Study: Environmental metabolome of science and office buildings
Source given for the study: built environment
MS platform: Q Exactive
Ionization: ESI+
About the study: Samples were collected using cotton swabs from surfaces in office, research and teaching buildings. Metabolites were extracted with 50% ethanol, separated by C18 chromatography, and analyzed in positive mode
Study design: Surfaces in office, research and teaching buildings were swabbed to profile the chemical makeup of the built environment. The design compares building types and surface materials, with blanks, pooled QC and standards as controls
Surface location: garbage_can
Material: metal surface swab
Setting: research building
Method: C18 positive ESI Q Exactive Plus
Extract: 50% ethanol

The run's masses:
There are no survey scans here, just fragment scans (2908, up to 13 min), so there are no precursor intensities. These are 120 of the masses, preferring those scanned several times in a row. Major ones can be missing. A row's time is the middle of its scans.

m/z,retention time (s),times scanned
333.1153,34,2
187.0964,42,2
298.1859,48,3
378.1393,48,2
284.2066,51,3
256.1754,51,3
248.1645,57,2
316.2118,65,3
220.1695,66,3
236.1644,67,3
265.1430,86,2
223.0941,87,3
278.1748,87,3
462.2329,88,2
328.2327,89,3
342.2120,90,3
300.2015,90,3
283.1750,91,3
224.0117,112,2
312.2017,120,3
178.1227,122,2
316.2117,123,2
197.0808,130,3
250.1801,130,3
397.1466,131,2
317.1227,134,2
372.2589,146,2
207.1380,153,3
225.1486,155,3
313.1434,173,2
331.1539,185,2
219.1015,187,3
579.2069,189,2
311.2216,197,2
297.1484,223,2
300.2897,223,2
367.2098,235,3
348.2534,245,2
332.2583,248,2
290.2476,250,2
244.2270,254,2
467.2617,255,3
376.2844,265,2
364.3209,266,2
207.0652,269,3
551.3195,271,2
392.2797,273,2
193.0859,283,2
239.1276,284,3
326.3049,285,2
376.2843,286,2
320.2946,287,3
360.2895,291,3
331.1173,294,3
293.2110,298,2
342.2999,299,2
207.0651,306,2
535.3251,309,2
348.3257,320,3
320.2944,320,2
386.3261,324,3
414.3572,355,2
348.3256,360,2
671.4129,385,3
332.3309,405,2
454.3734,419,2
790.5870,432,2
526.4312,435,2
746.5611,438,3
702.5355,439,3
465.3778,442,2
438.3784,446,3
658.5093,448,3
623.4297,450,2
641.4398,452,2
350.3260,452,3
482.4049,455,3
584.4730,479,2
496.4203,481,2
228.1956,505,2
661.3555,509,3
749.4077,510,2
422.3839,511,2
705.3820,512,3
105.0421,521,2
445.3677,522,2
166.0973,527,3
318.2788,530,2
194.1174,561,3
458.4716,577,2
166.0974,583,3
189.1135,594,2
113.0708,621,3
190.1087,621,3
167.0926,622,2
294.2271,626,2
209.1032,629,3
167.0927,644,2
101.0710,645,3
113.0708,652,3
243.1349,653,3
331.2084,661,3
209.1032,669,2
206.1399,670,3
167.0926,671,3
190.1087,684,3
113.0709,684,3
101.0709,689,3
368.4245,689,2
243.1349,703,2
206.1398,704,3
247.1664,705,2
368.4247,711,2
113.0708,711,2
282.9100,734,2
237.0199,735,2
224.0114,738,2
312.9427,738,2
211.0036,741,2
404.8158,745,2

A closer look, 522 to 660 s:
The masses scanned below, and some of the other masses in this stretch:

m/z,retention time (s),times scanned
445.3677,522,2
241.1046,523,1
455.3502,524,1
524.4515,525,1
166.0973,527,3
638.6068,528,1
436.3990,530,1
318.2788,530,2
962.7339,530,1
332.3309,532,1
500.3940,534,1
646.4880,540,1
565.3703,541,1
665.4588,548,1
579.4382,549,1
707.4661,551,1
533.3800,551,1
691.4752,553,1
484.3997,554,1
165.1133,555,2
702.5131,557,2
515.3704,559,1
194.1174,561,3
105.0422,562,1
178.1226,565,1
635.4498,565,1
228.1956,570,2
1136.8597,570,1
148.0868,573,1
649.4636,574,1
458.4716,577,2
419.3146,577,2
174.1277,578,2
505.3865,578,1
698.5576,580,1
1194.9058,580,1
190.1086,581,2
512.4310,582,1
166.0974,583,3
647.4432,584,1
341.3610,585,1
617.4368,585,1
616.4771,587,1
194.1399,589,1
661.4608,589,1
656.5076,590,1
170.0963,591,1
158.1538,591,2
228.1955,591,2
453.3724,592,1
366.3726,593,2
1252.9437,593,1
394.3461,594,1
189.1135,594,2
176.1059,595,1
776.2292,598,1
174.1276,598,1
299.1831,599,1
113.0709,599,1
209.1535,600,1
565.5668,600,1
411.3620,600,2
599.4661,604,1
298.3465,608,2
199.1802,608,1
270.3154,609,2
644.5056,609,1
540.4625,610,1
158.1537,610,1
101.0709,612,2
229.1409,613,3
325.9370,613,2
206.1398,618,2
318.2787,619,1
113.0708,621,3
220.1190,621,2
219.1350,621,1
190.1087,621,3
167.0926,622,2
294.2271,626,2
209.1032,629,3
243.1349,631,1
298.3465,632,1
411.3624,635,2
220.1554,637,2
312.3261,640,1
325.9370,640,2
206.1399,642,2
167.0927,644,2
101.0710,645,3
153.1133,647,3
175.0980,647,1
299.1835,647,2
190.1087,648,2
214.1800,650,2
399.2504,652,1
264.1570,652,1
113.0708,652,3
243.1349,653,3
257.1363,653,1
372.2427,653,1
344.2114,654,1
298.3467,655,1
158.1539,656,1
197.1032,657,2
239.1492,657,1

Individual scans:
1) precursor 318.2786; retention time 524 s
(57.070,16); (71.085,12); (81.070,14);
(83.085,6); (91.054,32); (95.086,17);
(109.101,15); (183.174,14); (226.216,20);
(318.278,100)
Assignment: Tentative composition C21H36NO+. Estimated probability 0.61.
Assigned peaks: 57.070: C4H9+; 71.085: C5H11+; 81.070: C6H9+; 83.085: C6H11+; 91.054: C7H7+; 95.086: C7H11+; 109.101: C8H13+; 183.174: C12H23O+; 226.216: C14H28NO+ (loss of C7H8); 318.278: precursor

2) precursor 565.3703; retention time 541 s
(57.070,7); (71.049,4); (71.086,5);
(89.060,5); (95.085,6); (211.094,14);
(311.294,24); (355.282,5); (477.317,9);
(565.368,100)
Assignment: Tentative composition C30H54NaO8+.
Assigned peaks: 57.070: C4H9+; 71.049: C4H7O+; 71.086: C5H11+; 95.085: C7H11+; 211.094: C9H16NaO4+; 311.294: C20H39O2+; 355.282: C19H40NaO4+; 565.368: precursor

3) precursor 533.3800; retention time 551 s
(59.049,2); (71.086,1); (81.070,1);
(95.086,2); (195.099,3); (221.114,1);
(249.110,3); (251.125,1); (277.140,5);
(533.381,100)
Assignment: C30H54NaO6+; most likely C30H54O6 as [M+Na]+. No structure assigned. Estimated probability 0.93.
Assigned peaks: 59.049: C3H7O+; 71.086: C5H11+; 81.070: C6H9+; 95.086: C7H11+; 195.099: C9H16NaO3+; 221.114: C11H18NaO3+; 249.110: C12H18NaO4+; 251.125: C12H20NaO4+; 277.140: C14H22NaO4+; 533.381: precursor

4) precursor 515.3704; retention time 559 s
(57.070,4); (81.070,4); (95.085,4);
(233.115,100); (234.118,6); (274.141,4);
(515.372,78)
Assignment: C30H52NaO5+; most likely C30H52O5 as [M+Na]+. No structure assigned. Estimated probability 0.86.
Assigned peaks: 57.070: C4H9+; 81.070: C6H9+; 95.085: C7H11+; 233.115: C12H18NaO3+; 515.372: precursor

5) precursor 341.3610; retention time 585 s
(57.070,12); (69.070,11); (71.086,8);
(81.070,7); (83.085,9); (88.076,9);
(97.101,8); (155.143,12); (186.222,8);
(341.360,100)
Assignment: Tentative composition C22H46NO+. The selected precursor is its M+1 isotope peak. Estimated probability 0.62.

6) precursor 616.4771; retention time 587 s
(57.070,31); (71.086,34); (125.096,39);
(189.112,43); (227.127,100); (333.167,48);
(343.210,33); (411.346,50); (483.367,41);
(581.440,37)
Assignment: Tentative composition C34H66NO8+.
Assigned peaks: 57.070: C4H9+; 71.086: C5H11+; 125.096: C8H13O+; 189.112: C9H17O4+; 227.127: C12H19O4+; 343.210: C18H31O6+; 411.346: C25H47O4+; 483.367: C28H51O6+; 581.440: C34H61O7+ (loss of H2O + NH3)

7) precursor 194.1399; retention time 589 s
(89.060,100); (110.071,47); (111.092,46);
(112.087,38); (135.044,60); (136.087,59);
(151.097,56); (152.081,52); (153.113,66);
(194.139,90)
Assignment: Tentative composition C9H16N5+. Estimated probability 0.63.
Assigned peaks: 110.071: C5H8N3+ (loss of C4H8N2); 111.092: C6H11N2+ (loss of C3H5N3); 112.087: C5H10N3+ (loss of C4H6N2); 136.087: C7H10N3+ (loss of C2H6N2); 151.097: C7H11N4+ (loss of C2H5N); 153.113: C7H13N4+ (loss of C2H3N); 194.139: precursor

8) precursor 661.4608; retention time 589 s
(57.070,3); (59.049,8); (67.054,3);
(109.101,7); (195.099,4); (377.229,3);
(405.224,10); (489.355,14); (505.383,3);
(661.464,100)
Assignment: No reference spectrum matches. No formula scored well. By mass alone: 109.101 C8H13+, 67.054 C5H7+, 59.049 C3H7O+, 57.070 C4H9+.

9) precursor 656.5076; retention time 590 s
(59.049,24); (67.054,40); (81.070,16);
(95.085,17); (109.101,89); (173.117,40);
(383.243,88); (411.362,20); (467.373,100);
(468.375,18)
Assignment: Tentative composition C37H70NO8+.
Assigned peaks: 59.049: C3H7O+; 67.054: C5H7+; 81.070: C6H9+; 95.085: C7H11+; 109.101: C8H13+; 173.117: C9H17O3+; 383.243: C21H35O6+; 467.373: C28H51O5+

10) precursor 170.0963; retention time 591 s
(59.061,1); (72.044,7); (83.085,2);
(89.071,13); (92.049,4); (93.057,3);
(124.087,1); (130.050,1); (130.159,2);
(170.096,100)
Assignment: The ion is C12H12N+. Possibly formed in the source.

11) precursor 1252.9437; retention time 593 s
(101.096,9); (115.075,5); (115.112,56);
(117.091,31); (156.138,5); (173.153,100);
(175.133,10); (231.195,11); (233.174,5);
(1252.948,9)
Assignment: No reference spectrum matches. No formula scored well. By mass alone: 173.153 C10H21O2+, 117.091 C6H13O2+, 115.112 C7H15O+, 115.075 C6H11O2+, 101.096 C6H13O+.

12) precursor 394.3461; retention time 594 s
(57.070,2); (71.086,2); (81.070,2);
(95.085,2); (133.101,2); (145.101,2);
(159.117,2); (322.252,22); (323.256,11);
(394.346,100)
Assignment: [M+H]+ of C28H43N; probably DODPA, CC(C)(C)CC(C)(C)c1ccc(Nc2ccc(C(C)(C)CC(C)(C)C)cc2)cc1 or a near isomer. Estimated probability 0.83.
Structure candidates for C28H43N [M+H]+, most likely first: 0.46 DODPA, CC(C)(C)CC(C)(C)c1ccc(Nc2ccc(C(C)(C)CC(C)(C)C)cc2)cc1; 0.54 other
Assigned peaks: 57.070: C4H9+; 71.086: C5H11+; 81.070: C6H9+; 95.085: C7H11+; 133.101: C10H13+; 145.101: C11H13+; 159.117: C12H15+; 322.252: C23H32N+ (loss of C5H12); 394.346: precursor

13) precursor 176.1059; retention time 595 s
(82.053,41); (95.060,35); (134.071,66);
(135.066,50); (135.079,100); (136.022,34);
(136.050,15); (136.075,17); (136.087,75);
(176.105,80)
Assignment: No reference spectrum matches. No formula scored well. By mass alone: 136.087 C7H10N3+, 135.066 C6H7N4+, 134.071 C7H8N3+.

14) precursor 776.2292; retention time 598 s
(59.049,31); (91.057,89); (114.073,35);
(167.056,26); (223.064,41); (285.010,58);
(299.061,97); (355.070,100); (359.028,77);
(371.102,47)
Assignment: Reads as siloxane background ion. Estimated probability 0.95.

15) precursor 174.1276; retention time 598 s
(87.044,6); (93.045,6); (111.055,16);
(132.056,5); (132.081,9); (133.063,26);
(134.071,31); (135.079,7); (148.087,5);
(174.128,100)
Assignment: Tentative composition C12H16N+.

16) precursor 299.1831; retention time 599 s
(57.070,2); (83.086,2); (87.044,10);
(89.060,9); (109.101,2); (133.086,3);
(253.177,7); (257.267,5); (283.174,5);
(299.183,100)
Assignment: C14H28NaO5+; most likely C14H28O5 as [M+Na]+. No structure assigned. Another ion of the same compound would help confirm this. Estimated probability 0.90.
Assigned peaks: 57.070: C4H9+; 83.086: C6H11+; 87.044: C4H7O2+; 89.060: C4H9O2+; 109.101: C8H13+; 133.086: C6H13O3+; 253.177: C13H26NaO3+ (loss of CH2O2); 299.183: precursor

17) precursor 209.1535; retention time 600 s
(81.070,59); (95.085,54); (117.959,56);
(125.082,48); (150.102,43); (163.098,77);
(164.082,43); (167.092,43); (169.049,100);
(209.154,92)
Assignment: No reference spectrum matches. No formula scored well. By mass alone: 150.102 C8H12N3+, 95.085 C7H11+, 81.070 C6H9+.

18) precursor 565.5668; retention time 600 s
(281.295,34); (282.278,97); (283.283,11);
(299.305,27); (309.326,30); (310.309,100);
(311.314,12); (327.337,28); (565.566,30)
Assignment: [M+H]+ of C36H72N2O2; probably N-[2-(hexadecanoylamino)ethyl]octadecanamide, CCCCCCCCCCCCCCCCCC(=O)NCCNC(=O)CCCCCCCCCCCCCCC or a near isomer. Estimated probability 0.73.
Assigned peaks: 281.295: C18H37N2+; 282.278: C18H36NO+; 299.305: C18H39N2O+; 309.326: C20H41N2+; 310.309: C20H40NO+; 327.337: C20H43N2O+; 565.566: precursor

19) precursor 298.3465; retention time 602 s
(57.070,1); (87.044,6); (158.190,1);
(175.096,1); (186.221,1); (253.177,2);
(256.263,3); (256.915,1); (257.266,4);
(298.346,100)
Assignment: Tentative composition C20H44N+. The call may need more than this one scan.

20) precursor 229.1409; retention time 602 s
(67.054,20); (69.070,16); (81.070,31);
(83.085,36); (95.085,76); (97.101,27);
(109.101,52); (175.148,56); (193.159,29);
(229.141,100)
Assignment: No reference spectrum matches. No formula scored well.

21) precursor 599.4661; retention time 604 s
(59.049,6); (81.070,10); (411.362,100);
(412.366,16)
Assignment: C38H63O5+; most likely C38H62O5 as [M+H]+. No structure assigned. Estimated probability 0.79.
Structure candidates for C38H62O5 [M+H]+, most likely first: 0.13 CCC(CCC(C)C1CCC2C3C(=O)C=C4CC(OC(=O)CCCCCCCC(=O)O)CCC4(C)C3CCC12C)C(C)C (in silico); 0.06 CCCCCCCCCCCCC=CC12C(=O)OC3(C)OC4(C)OC(=O)C(=CC1CCCCCCCCCCCC)C4C32; 0.81 other
Assigned peaks: 59.049: C3H7O+; 81.070: C6H9+; 411.362: C29H47O+

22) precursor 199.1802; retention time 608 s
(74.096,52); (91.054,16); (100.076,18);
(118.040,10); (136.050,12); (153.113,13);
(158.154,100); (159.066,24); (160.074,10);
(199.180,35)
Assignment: The ion is C11H23N2O+. This scan alone may not settle the call. Estimated probability 0.95.
Assigned peaks: 74.096: C4H12N+; 91.054: C7H7+; 100.076: C5H10NO+ (loss of C6H13N); 158.154: C9H20NO+ (loss of C2H3N); 199.180: precursor

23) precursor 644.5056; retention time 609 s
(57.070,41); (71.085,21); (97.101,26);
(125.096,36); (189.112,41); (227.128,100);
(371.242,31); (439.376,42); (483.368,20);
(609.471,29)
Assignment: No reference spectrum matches. No formula scored well. By mass alone: 125.096 C8H13O+, 97.101 C7H13+, 71.085 C5H11+, 57.070 C4H9+.

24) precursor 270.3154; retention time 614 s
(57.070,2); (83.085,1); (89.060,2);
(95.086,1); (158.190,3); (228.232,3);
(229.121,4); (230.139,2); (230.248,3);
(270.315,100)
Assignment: Tentative composition C18H40N+. The call may need more than this one scan.

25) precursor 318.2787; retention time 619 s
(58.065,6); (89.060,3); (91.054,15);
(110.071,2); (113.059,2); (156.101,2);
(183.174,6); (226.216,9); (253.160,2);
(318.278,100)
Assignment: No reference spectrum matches. Formula candidates: C21H36NO+ 0.77. The first would be C21H35NO as [M+H]+. Assuming C21H36NO+: fragment formulas: 226.216 C14H28NO+, 183.174 C12H23O+, 91.054 C7H7+, 58.065 C3H8N+.

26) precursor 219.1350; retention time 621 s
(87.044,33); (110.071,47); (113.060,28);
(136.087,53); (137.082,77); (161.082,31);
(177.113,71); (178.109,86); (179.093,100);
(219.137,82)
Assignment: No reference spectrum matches. No formula scored well. By mass alone: 161.082 C8H9N4+, 137.082 C6H9N4+, 136.087 C7H10N3+, 113.060 C6H9O2+, 110.071 C5H8N3+, 87.044 C4H7O2+.

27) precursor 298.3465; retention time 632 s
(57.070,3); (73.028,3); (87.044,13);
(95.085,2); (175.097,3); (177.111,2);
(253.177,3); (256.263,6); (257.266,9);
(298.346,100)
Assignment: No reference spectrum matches. No formula scored well. By mass alone: 95.085 C7H11+, 87.044 C4H7O2+, 73.028 C3H5O2+, 57.070 C4H9+.

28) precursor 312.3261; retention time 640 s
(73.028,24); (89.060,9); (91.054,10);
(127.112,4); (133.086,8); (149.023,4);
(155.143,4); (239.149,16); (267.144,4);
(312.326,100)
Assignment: Tentative composition C20H42NO+. The call may need more than this one scan.

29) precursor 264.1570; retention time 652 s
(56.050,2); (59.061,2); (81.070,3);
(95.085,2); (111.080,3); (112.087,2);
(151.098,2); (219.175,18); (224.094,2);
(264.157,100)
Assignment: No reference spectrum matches. No formula scored well. By mass alone: 151.098 C7H11N4+, 112.087 C5H10N3+, 95.085 C7H11+, 81.070 C6H9+, 59.061 C2H7N2+, 56.050 C3H6N+.

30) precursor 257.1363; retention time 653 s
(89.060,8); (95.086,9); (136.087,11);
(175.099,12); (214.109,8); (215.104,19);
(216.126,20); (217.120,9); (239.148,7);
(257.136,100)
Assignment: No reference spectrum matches. No formula scored well. By mass alone: 136.087 C7H10N3+, 95.086 C7H11+, 89.060 C4H9O2+.

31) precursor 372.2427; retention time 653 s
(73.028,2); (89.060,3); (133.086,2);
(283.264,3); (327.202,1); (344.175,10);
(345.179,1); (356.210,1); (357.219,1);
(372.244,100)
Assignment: Tentative composition C25H30N3+.

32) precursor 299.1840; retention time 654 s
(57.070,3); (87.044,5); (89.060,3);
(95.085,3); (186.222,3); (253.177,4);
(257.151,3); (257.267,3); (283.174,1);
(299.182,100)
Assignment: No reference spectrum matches. No formula scored well. Neutral losses: CH2O2 to 253.177. By mass alone: 95.085 C7H11+, 89.060 C4H9O2+, 87.044 C4H7O2+, 57.070 C4H9+.

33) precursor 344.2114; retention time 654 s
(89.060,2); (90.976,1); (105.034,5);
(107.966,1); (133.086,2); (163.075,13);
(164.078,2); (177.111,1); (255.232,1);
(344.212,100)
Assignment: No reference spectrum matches. No formula scored well. By mass alone: 133.086 C6H13O3+, 89.060 C4H9O2+.

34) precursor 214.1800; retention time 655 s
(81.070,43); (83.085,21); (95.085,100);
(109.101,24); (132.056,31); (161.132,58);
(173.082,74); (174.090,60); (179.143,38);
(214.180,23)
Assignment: C12H24NO2+; most likely C12H20O2 as [M+NH4]+. No structure assigned. Estimated probability 0.76.
Assigned peaks: 81.070: C6H9+; 83.085: C6H11+; 95.085: C7H11+; 109.101: C8H13+; 161.132: C12H17+ (loss of 2 H2O + NH3); 179.143: C12H19O+ (loss of H2O + NH3); 214.180: precursor

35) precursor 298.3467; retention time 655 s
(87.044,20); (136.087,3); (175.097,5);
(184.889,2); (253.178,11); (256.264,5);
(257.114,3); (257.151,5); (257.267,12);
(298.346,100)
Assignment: Tentative composition C20H44N+. The call may need more than this one scan.

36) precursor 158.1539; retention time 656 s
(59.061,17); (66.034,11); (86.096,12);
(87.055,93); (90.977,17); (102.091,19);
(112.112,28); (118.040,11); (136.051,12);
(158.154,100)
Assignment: C9H20NO+; most likely C9H19NO as [M+H]+. No structure assigned.

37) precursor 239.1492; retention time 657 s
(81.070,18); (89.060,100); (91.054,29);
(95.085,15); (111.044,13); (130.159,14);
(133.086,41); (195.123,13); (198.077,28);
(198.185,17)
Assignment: [M+H]+ of C10H22O6; best candidate, uncertain: pentaethylene glycol, OCCOCCOCCOCCOCCO. Estimated probability 0.51.
Structure candidates for C10H22O6 [M+H]+, most likely first: 0.51 pentaethylene glycol, OCCOCCOCCOCCOCCO; 0.49 other
Assigned peaks: 81.070: C6H9+; 89.060: C4H9O2+; 91.054: C7H7+; 95.085: C7H11+; 111.044: C6H7O2+; 133.086: C6H13O3+; 195.123: C8H19O5+ (loss of C2H4O)

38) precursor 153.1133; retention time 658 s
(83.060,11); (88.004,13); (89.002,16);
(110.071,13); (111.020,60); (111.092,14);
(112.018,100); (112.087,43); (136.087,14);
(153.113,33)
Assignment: The ion is C7H13N4+. Some main peaks are unassigned, so the spectrum may be mixed.

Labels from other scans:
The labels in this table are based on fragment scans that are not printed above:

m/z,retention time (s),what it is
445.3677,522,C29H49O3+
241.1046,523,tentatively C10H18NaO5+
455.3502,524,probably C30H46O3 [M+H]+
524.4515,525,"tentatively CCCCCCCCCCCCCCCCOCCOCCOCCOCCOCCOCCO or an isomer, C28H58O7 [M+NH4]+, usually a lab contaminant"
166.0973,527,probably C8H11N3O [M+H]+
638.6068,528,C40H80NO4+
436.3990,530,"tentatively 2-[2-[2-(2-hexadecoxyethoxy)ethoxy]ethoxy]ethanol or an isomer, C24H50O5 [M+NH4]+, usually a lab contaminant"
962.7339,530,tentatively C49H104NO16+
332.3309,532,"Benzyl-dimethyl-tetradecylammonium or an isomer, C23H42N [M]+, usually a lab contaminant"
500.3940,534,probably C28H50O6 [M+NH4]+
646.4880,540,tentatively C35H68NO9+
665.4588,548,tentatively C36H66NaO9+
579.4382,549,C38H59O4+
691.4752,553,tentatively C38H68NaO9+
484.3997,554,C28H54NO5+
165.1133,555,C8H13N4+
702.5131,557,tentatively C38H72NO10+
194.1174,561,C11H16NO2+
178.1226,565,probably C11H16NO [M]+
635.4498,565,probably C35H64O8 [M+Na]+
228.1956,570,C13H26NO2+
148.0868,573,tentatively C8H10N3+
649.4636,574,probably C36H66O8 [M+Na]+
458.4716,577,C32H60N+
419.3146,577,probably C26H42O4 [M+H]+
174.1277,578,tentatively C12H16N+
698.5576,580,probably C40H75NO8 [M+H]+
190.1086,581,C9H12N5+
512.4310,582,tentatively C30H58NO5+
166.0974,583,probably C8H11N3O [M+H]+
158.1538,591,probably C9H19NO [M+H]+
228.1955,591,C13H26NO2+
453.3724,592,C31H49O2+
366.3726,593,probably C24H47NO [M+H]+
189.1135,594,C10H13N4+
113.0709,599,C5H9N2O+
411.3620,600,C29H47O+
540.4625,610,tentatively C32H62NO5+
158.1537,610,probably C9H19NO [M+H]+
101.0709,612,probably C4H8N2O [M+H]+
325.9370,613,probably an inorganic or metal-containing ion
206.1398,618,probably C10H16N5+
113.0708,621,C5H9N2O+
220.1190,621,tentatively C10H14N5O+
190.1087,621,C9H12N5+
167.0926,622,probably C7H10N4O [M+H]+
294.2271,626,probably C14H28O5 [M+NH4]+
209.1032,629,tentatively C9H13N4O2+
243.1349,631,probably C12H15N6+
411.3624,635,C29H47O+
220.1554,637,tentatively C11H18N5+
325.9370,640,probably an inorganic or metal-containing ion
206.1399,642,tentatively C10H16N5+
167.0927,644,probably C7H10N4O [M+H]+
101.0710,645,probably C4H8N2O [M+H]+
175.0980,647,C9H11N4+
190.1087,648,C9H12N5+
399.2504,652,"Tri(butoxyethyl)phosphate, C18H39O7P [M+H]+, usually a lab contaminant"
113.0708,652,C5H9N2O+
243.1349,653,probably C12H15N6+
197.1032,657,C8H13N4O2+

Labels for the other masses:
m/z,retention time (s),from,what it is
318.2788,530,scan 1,tentatively C21H36NO+
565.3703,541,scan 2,tentatively C30H54NaO8+
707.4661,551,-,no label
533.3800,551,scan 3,probably C30H54O6 [M+Na]+
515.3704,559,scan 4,probably C30H52O5 [M+Na]+
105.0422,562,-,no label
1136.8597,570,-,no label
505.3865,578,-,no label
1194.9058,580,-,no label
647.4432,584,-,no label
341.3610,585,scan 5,perhaps an isotope peak of C22H46NO+
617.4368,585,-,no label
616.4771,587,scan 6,tentatively C34H66NO8+
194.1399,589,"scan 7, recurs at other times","tentatively C9H16N5+ (perhaps background, or a peak's tail)"
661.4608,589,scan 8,no label
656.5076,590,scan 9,tentatively C37H70NO8+
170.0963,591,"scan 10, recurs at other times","probably C12H12N+ (perhaps background, or a peak's tail)"
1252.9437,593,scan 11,no label
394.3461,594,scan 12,"likely DODPA or an isomer, C28H43N [M+H]+, usually a lab contaminant"
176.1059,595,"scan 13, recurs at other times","no label (perhaps background, or a peak's tail)"
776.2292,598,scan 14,probably a siloxane background ion
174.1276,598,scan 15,tentatively C12H16N+
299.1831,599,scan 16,probably C14H28O5 [M+Na]+
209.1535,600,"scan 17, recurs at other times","no label (perhaps background, or a peak's tail)"
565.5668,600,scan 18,"likely N-[2-(hexadecanoylamino)ethyl]octadecanamide or an isomer, C36H72N2O2 [M+H]+, usually a lab contaminant"
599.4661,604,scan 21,probably C38H62O5 [M+H]+
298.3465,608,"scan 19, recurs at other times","tentatively C20H44N+ (perhaps background, or a peak's tail)"
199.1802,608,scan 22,probably C11H23N2O+
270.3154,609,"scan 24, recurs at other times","tentatively C18H40N+ (perhaps background, or a peak's tail)"
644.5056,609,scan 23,no label
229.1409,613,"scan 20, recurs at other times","no label (perhaps background, or a peak's tail)"
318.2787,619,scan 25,no label
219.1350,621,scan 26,no label
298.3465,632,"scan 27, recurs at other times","no label (perhaps background, or a peak's tail)"
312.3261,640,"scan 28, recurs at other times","tentatively C20H42NO+ (perhaps background, or a peak's tail)"
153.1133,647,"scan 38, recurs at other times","probably C7H13N4+ (the spectrum may be mixed) (perhaps background, or a peak's tail)"
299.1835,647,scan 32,no label
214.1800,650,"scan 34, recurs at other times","probably C12H20O2 [M+NH4]+ (perhaps background, or a peak's tail)"
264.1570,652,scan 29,no label
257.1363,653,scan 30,no label
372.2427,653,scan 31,tentatively C25H30N3+
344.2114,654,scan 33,no label
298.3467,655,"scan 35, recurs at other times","tentatively C20H44N+ (perhaps background, or a peak's tail)"
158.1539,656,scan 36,probably C9H19NO [M+H]+
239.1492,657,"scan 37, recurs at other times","tentatively pentaethylene glycol, C10H22O6 [M+H]+, usually a lab contaminant (perhaps background, or a peak's tail)"